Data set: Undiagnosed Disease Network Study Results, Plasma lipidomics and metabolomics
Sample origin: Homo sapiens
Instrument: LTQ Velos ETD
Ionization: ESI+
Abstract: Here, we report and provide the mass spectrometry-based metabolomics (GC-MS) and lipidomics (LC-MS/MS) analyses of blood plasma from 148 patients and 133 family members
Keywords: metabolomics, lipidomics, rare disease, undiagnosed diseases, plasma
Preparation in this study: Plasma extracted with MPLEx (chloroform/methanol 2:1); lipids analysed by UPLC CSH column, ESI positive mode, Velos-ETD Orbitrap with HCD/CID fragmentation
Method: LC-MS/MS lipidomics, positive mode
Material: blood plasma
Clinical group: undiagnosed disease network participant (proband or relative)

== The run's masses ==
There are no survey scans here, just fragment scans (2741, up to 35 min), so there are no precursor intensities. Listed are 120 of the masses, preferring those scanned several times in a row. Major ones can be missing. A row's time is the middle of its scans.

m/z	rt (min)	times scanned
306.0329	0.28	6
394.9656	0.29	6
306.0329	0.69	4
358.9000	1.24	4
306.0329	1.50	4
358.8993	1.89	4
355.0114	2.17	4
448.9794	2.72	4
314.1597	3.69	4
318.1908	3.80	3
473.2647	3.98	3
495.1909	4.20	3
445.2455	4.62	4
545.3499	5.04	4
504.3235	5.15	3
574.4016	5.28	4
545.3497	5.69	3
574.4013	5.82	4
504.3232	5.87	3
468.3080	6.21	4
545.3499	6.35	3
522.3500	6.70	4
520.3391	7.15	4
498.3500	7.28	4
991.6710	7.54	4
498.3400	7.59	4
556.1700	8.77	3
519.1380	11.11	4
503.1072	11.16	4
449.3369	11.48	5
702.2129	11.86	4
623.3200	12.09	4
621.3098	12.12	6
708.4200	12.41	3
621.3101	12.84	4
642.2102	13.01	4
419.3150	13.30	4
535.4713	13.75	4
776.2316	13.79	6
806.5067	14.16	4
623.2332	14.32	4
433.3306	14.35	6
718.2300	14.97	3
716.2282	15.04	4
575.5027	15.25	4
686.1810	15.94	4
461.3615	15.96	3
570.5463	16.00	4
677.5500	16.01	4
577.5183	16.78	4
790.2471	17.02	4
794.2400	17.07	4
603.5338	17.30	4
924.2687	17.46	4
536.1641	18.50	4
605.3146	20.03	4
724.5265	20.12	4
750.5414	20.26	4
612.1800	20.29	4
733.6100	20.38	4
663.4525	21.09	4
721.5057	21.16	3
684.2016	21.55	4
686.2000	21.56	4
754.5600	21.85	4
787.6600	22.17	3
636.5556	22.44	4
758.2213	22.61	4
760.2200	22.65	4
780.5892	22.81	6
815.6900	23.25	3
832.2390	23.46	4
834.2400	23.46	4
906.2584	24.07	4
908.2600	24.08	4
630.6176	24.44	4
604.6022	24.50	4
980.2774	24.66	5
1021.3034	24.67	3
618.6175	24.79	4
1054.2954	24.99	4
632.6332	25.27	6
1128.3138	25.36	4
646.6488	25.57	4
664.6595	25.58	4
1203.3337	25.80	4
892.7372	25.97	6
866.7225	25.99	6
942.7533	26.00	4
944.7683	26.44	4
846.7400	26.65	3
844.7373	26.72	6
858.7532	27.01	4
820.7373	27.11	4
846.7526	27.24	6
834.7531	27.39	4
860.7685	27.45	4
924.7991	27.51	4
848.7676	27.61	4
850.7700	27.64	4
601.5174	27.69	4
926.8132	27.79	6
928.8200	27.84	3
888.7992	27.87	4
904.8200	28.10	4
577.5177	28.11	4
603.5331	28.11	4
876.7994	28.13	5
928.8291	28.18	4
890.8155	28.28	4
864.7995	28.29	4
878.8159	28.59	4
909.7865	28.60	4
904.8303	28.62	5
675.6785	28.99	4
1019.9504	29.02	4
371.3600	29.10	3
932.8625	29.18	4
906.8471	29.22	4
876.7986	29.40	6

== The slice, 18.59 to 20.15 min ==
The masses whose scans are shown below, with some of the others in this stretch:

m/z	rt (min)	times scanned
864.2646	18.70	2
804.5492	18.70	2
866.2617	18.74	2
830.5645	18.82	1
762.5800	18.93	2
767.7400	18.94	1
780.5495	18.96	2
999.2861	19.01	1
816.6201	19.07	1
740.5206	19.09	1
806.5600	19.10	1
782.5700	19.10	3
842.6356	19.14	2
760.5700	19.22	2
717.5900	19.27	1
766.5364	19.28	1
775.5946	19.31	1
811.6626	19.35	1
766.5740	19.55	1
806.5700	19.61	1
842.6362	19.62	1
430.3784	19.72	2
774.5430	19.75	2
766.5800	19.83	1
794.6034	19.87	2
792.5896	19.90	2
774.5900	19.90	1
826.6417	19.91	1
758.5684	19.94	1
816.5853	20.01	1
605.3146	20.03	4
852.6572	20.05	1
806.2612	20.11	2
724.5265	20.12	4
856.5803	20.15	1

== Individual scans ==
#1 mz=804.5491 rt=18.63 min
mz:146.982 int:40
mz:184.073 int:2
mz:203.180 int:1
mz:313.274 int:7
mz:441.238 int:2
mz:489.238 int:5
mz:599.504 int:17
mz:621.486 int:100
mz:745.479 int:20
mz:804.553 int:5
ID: C44H80NNaO8P+; most likely C44H80NO8P as [M+Na]+. No structure assigned. Estimated probability 0.95. Class: Glycerophospholipids.
Annotated peaks:
  146.982 C2H5NaO4P+
  313.274 C19H37O3+
  489.238 C25H39NaO6P+
  745.479 C41H71NaO8P+
  804.553 precursor

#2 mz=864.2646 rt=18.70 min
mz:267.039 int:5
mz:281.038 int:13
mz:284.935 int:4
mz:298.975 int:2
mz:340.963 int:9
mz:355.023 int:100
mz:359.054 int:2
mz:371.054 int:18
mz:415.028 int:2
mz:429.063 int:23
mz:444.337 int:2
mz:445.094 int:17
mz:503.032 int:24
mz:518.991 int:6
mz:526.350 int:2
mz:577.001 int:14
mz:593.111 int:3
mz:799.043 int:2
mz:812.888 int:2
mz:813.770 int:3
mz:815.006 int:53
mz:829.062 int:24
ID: Likely siloxane background ion. This scan alone may not settle the call. Estimated probability 0.93.

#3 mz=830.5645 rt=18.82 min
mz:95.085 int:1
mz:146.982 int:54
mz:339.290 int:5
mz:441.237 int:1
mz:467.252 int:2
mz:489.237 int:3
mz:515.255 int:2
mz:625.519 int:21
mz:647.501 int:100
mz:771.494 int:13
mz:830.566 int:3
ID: C46H82NNaO8P+; most likely C46H82NO8P as [M+Na]+. No structure assigned. Estimated probability 0.78. Class: Glycerophospholipids.
Annotated peaks:
  146.982 C2H5NaO4P+
  339.290 C21H39O3+
  771.494 C43H73NaO8P+
  830.566 precursor

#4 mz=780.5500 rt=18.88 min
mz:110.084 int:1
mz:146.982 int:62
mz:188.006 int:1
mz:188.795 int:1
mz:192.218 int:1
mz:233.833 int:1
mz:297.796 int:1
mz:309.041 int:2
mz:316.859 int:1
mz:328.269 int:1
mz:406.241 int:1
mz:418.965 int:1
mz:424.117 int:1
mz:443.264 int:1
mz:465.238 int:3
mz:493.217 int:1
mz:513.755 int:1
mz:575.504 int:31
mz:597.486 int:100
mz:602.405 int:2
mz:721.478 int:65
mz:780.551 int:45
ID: C42H80NNaO8P+; most likely C42H80NO8P as [M+Na]+. No structure assigned. Estimated probability 0.82. Class: Glycerophospholipids.
Annotated peaks:
  146.982 C2H5NaO4P+
  721.478 C39H71NaO8P+
  780.551 precursor

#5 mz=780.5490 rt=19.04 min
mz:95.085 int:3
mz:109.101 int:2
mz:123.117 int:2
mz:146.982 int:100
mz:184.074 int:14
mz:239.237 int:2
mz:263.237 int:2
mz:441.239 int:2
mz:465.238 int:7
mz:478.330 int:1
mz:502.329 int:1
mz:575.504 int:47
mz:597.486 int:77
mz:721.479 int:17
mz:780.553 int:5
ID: C42H80NNaO8P+; most likely C42H80NO8P as [M+Na]+. No structure assigned. Estimated probability 0.83. Class: Glycerophospholipids.
Annotated peaks:
  146.982 C2H5NaO4P+
  465.238 C23H39NaO6P+
  575.504 C37H67O4+
  721.479 C39H71NaO8P+
  780.553 precursor

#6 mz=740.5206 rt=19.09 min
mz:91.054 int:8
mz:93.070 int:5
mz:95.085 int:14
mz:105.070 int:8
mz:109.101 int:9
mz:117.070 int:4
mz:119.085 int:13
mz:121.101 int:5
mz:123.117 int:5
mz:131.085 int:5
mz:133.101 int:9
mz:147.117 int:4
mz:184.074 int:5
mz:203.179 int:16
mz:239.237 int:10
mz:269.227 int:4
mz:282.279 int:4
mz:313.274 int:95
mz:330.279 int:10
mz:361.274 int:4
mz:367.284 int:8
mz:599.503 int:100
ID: Level 3: PE 36:4 | C41H74NO8P | [M+H]+.
Annotated peaks:
  91.054 C7H7+
  93.070 C7H9+
  95.085 C7H11+
  105.070 C8H9+
  109.101 C8H13+
  117.070 C9H9+
  119.085 C9H11+
  121.101 C9H13+
  123.117 C9H15+
  131.085 C10H11+
  133.101 C10H13+
  147.117 C11H15+
  203.179 C15H23+
  239.237 C16H31O+
  269.227 C20H29+
  282.279 C18H36NO+
  313.274 C19H37O3+
  330.279 C22H36NO+
  361.274 C23H37O3+
  367.284 C22H39O4+
  599.503 C39H67O4+

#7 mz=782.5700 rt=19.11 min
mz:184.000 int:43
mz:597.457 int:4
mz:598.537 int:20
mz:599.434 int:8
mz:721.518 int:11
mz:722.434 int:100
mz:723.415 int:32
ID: Tentative composition C44H81NO8P+. This scan alone may not settle the call. Some main peaks are unassigned, so the spectrum may be mixed.

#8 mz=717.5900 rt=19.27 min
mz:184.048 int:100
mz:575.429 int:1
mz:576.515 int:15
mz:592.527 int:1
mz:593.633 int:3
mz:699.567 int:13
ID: Tentative composition C40H82N2O6P+. This scan alone may not settle the call.

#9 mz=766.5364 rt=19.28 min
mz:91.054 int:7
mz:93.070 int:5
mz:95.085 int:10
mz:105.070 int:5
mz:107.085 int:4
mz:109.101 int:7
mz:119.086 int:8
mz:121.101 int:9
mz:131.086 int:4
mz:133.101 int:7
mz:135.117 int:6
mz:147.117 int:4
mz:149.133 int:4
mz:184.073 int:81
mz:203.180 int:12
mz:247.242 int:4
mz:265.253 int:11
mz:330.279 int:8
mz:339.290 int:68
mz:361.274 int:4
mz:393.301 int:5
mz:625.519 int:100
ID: The ion is C43H77NO8P+. Estimated probability 1.00. Class: Glycerophospholipids.
Annotated peaks:
  91.054 C7H7+
  93.070 C7H9+
  95.085 C7H11+
  105.070 C8H9+
  107.085 C8H11+
  109.101 C8H13+
  119.086 C9H11+
  121.101 C9H13+
  133.101 C10H13+
  135.117 C10H15+
  184.073 C5H15NO4P+
  203.180 C15H23+
  247.242 C18H31+
  265.253 C18H33O+
  330.279 C22H36NO+
  339.290 C21H39O3+
  393.301 C24H41O4+
  625.519 C41H69O4+

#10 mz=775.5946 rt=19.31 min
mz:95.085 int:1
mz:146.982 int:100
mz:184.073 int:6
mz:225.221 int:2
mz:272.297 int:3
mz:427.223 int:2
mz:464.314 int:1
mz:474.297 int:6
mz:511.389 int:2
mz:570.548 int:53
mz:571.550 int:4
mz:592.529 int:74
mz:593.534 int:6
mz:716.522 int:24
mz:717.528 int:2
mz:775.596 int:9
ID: Tentative composition C42H84N2O8P+. This scan alone may not settle the call. Estimated probability 0.79.
Annotated peaks:
  184.073 C5H15NO4P+
  474.297 C24H45NO6P+
  592.529 C37H70NO4+
  716.522 C39H75NO8P+
  775.596 precursor

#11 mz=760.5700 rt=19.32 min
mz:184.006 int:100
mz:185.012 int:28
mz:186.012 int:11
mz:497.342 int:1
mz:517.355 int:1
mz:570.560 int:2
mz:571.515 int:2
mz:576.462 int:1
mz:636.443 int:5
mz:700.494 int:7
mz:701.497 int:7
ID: Tentative composition C45H78NO8+. This scan alone may not settle the call. Some main peaks are unassigned, so the spectrum may be mixed.

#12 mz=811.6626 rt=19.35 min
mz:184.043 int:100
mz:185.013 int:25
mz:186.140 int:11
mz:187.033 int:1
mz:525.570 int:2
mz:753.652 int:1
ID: A weak lead: SM 42:3;O2, C47H91N2O6P, [M+H]+. This scan alone may not settle the call. Estimated probability 0.58.

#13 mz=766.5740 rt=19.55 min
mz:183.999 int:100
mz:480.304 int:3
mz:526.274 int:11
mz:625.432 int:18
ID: Tentative composition C44H81NO7P+.

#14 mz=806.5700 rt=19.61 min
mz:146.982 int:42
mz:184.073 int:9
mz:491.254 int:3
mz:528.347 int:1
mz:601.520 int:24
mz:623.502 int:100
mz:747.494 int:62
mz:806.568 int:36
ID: Probably PC 36:3, C44H82NO8P, as [M+Na]+. Estimated probability 0.84.
Annotated peaks:
  146.982 C2H5NaO4P+
  601.520 C39H69O4+
  747.494 C41H73NaO8P+
  806.568 precursor

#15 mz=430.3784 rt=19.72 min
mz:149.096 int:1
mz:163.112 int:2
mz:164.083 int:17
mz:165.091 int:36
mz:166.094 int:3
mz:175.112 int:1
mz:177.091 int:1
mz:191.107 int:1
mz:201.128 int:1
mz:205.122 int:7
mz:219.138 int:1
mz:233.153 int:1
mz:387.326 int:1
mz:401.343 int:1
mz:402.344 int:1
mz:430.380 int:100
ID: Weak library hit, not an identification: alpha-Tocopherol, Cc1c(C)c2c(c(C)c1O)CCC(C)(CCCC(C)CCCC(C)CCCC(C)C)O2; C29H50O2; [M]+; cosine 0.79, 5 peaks.

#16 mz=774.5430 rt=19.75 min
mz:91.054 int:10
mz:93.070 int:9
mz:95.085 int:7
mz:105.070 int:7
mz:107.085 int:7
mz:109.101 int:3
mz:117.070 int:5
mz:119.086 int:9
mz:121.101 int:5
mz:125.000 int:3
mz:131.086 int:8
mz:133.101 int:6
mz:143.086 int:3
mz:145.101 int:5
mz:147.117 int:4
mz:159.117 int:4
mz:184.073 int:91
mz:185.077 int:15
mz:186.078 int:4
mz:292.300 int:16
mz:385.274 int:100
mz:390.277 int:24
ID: The ion is C45H77NO7P+. Estimated probability 0.99. Class: Glycerophospholipids.
Annotated peaks:
  91.054 C7H7+
  93.070 C7H9+
  95.085 C7H11+
  105.070 C8H9+
  107.085 C8H11+
  117.070 C9H9+
  119.086 C9H11+
  121.101 C9H13+
  131.086 C10H11+
  133.101 C10H13+
  145.101 C11H13+
  184.073 C5H15NO4P+
  292.300 C20H38N+
  385.274 C25H37O3+
  390.277 C20H41NO4P+

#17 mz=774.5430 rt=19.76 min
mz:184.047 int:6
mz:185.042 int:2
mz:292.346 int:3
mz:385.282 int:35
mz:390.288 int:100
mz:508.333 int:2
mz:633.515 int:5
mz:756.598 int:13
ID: Tentative composition C45H77NO7P+. This scan alone may not settle the call. Estimated probability 0.81.

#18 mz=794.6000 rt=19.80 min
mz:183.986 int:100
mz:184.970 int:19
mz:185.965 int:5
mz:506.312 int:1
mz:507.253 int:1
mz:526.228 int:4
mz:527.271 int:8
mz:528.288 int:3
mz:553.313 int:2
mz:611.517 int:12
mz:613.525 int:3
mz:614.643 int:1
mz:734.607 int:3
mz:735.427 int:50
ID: Tentative composition C46H85NO7P+. This scan alone may not settle the call.

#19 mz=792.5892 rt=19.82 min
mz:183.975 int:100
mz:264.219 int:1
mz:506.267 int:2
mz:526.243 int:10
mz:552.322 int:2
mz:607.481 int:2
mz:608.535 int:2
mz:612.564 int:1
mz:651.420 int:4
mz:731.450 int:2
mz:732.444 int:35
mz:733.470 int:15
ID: Tentative composition C46H83NO7P+. This scan alone may not settle the call.

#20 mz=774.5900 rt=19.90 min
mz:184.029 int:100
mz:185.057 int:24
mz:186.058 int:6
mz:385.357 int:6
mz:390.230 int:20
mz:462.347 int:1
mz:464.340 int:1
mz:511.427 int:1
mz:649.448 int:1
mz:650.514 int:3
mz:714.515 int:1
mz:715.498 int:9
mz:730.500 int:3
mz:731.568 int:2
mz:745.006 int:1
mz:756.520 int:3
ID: Tentative composition C46H80NO8+. This scan alone may not settle the call. Some main peaks are unassigned, so the spectrum may be mixed.

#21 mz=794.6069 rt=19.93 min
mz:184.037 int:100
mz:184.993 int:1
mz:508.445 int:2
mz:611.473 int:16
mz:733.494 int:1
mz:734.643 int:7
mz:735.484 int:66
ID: A weak lead: PC 38:3, C46H86NO8P, [M+H-H2O]+. This scan alone may not settle the call. Estimated probability 0.62.
Annotated peaks:
  184.037 C4H11NO5P+

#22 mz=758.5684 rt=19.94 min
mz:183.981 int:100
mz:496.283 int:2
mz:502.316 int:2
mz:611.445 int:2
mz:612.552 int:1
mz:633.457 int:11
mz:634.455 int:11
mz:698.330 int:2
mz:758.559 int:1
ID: Tentative composition C42H81NO8P+. This scan alone may not settle the call. Some main peaks are unassigned, so the spectrum may be mixed.

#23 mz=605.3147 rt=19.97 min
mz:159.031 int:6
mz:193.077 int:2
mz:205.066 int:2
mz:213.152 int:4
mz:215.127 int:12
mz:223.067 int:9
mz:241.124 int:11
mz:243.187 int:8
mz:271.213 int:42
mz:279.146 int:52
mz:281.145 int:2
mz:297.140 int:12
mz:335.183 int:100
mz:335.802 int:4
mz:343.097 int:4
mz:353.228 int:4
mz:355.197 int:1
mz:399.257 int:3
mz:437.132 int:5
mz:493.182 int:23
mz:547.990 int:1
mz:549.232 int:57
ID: The ion is C33H51O6P2+. This scan alone may not settle the call. Some main peaks are unassigned, so the spectrum may be mixed.

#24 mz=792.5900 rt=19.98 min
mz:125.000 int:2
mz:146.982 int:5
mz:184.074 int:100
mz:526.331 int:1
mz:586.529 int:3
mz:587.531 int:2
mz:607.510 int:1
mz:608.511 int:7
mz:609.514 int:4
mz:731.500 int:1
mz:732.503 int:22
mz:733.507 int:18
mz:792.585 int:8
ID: Probably PC O-38:6, C46H82NO7P, as [M+H]+. Estimated probability 0.89.
Annotated peaks:
  184.074 C5H15NO4P+
  792.585 precursor

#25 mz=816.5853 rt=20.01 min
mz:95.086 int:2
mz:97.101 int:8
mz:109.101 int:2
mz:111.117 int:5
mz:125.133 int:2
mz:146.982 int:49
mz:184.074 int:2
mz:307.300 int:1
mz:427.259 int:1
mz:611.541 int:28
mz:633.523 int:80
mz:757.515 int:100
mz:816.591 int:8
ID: C46H84NNaO7P+; most likely C46H84NO7P as [M+Na]+. No structure assigned. Estimated probability 0.95. Class: Glycerophospholipids.
Annotated peaks:
  97.101 C7H13+
  111.117 C8H15+
  146.982 C2H5NaO4P+
  611.541 C41H71O3+
  757.515 C43H75NaO7P+
  816.591 precursor

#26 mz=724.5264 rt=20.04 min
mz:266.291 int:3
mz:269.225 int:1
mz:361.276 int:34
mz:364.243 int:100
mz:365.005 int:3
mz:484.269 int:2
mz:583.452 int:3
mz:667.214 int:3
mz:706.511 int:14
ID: Tentative composition C41H75NO7P+. This scan alone may not settle the call.

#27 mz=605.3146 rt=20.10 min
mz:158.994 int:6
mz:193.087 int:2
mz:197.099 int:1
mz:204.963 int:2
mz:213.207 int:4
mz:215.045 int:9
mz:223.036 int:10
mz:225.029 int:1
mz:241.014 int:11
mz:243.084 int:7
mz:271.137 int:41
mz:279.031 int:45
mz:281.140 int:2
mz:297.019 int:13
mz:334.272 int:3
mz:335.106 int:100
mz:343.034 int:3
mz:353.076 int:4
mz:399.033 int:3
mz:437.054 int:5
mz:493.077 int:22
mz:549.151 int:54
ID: The ion is C33H51O6P2+. This scan alone may not settle the call.

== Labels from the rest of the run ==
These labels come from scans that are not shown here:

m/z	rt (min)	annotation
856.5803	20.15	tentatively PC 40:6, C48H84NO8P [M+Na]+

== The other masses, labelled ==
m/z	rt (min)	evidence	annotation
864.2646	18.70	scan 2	probably a siloxane background ion
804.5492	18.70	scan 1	probably C44H80NO8P [M+Na]+
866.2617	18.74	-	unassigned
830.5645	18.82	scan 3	probably C46H82NO8P [M+Na]+
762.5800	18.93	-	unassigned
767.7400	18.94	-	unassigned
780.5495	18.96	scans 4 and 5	probably C42H80NO8P [M+Na]+
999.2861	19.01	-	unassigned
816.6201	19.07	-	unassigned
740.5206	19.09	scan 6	PE 36:4, C41H74NO8P [M+H]+
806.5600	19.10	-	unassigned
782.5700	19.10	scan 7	tentatively C44H81NO8P+ (the spectrum may be mixed)
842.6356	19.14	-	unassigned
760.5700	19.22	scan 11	tentatively C45H78NO8+ (the spectrum may be mixed)
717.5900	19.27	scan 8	tentatively C40H82N2O6P+
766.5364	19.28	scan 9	C43H77NO8P+
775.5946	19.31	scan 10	tentatively C42H84N2O8P+
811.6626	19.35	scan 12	tentatively SM 42:3;O2, C47H91N2O6P [M+H]+
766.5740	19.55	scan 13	tentatively C44H81NO7P+
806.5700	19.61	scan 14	likely PC 36:3, C44H82NO8P [M+Na]+
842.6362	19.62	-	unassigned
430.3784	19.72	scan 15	unassigned
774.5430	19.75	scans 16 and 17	C45H77NO7P+
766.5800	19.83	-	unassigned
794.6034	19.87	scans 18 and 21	tentatively PC 38:3, C46H86NO8P [M+H-H2O]+
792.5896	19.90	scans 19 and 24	likely PC O-38:6, C46H82NO7P [M+H]+
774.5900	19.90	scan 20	tentatively C46H80NO8+ (the spectrum may be mixed)
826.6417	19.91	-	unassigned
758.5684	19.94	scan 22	tentatively C42H81NO8P+ (the spectrum may be mixed)
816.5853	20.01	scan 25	probably C46H84NO7P [M+Na]+
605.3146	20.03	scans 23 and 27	probably C33H51O6P2+ (the spectrum may be mixed)
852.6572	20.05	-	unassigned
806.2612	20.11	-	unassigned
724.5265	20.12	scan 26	tentatively C41H75NO7P+